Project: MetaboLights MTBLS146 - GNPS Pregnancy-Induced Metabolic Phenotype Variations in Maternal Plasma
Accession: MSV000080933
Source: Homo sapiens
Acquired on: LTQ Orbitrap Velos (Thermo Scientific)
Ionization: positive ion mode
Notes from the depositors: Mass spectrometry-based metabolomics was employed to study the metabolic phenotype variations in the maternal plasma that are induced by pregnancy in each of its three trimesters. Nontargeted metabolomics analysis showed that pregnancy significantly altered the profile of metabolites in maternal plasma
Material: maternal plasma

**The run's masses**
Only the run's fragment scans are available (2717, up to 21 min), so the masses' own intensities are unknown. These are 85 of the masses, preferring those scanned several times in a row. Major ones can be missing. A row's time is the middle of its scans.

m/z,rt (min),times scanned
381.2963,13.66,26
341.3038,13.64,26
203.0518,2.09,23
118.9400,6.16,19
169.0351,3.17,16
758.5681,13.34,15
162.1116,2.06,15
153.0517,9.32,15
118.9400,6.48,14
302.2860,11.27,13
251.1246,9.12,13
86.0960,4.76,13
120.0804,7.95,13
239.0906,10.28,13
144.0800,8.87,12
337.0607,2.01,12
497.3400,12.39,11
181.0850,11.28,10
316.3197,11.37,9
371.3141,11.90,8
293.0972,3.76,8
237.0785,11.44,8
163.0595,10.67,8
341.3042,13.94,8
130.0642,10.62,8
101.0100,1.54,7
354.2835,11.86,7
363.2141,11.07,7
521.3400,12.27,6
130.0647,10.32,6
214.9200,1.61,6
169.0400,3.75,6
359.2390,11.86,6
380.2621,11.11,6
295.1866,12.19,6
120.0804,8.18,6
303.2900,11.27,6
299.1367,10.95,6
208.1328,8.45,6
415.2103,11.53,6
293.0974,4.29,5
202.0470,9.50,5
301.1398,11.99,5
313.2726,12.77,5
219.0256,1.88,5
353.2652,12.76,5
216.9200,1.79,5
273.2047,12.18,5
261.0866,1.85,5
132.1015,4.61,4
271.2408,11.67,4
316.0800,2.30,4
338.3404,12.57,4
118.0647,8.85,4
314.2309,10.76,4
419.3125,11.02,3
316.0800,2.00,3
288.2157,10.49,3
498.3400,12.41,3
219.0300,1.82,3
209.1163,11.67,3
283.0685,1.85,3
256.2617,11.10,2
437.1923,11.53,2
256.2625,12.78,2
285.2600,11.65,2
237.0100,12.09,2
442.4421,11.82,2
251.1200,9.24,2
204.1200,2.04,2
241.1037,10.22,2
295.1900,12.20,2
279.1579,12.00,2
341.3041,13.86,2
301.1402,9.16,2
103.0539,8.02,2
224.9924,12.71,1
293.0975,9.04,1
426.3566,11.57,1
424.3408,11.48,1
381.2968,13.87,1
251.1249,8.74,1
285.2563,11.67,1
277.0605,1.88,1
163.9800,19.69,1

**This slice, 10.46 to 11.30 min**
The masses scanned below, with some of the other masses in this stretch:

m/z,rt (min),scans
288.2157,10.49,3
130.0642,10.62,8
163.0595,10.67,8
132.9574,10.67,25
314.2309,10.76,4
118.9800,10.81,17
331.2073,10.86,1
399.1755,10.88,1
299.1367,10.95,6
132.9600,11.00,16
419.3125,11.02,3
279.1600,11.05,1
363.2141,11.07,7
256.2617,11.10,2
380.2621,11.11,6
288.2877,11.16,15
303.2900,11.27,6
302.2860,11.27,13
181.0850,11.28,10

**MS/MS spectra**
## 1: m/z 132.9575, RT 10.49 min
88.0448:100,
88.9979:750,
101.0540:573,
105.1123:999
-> Likely inorganic or metal-containing ion. This scan alone may not settle the call. (p = 0.70)

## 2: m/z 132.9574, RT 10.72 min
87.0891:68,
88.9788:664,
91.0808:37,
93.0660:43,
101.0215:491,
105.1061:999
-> Likely inorganic or metal-containing ion. This scan alone may not settle the call. (p = 0.68)

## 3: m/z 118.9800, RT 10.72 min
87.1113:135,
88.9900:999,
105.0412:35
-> Likely inorganic or metal-containing ion. This scan alone may not settle the call. (p = 0.78)

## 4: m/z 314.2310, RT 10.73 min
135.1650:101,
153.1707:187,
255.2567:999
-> Ion formula probably C17H32NO4+. This scan alone may not settle the call. Some main peaks are unassigned, so the spectrum may be mixed.

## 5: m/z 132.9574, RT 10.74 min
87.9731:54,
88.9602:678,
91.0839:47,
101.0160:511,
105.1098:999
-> Likely inorganic or metal-containing ion. This scan alone may not settle the call. (p = 0.57)

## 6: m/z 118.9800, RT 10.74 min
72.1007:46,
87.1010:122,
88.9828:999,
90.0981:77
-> Likely inorganic or metal-containing ion. This scan alone may not settle the call. (p = 0.78)

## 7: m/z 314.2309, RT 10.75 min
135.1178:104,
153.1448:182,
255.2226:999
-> Ion formula probably C17H32NO4+. This scan alone may not settle the call. Some main peaks are unassigned, so the spectrum may be mixed.

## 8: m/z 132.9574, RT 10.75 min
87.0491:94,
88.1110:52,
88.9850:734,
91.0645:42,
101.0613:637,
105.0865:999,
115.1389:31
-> Likely inorganic or metal-containing ion. This scan alone may not settle the call. (p = 0.67)

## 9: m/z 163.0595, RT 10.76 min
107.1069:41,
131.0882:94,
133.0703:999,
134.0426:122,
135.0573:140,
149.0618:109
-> Ion formula probably C6H11O5+. This scan alone may not settle the call. Some main peaks are unassigned, so the spectrum may be mixed.

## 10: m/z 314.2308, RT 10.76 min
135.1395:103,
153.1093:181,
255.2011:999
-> Ion formula probably C17H32NO4+. This scan alone may not settle the call. Some main peaks are unassigned, so the spectrum may be mixed.

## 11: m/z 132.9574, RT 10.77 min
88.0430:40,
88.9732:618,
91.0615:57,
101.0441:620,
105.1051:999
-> Likely inorganic or metal-containing ion. This scan alone may not settle the call. (p = 0.73)

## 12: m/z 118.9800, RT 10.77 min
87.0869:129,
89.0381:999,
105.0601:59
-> Likely inorganic or metal-containing ion. This scan alone may not settle the call. (p = 0.78)

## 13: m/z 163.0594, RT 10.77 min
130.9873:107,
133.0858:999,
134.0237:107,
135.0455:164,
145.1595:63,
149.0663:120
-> Ion formula probably C6H11O5+. This scan alone may not settle the call. Some main peaks are unassigned, so the spectrum may be mixed.

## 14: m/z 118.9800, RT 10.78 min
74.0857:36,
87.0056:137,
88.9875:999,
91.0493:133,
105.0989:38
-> Likely inorganic or metal-containing ion. This scan alone may not settle the call. (p = 0.78)

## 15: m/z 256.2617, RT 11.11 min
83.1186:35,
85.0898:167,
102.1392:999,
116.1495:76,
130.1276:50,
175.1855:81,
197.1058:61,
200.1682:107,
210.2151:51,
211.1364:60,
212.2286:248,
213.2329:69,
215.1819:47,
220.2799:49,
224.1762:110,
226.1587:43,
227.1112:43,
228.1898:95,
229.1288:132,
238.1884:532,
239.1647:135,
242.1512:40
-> Ion formula probably C16H34NO+. This scan alone may not settle the call.

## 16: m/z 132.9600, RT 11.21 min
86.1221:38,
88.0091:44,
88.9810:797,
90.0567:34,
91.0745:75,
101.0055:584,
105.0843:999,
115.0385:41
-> Likely inorganic or metal-containing ion. This scan alone may not settle the call. (p = 0.78)

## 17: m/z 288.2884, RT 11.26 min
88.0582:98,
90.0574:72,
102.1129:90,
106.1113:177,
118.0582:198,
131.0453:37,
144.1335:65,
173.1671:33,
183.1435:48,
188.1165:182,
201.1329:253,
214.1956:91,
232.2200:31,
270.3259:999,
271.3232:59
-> Ion formula probably C17H38NO2+. This scan alone may not settle the call. Some main peaks are unassigned, so the spectrum may be mixed.

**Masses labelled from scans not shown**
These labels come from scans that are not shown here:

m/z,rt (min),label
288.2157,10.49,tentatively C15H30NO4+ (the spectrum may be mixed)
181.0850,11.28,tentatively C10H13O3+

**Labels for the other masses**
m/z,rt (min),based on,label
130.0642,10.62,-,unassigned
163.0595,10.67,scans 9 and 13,tentatively C6H11O5+ (the spectrum may be mixed)
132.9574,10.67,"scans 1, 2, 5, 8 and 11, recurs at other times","probably an inorganic or metal-containing ion (perhaps background, or a peak's tail)"
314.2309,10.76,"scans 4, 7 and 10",tentatively C17H32NO4+ (the spectrum may be mixed)
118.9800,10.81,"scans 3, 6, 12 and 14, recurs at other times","probably an inorganic or metal-containing ion (perhaps background, or a peak's tail)"
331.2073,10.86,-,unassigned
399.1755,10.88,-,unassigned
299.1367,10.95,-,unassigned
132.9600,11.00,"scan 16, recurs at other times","probably an inorganic or metal-containing ion (perhaps background, or a peak's tail)"
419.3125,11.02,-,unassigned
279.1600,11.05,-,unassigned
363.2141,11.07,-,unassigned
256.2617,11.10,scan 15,tentatively C16H34NO+
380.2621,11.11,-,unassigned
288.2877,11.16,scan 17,tentatively C17H38NO2+ (the spectrum may be mixed)
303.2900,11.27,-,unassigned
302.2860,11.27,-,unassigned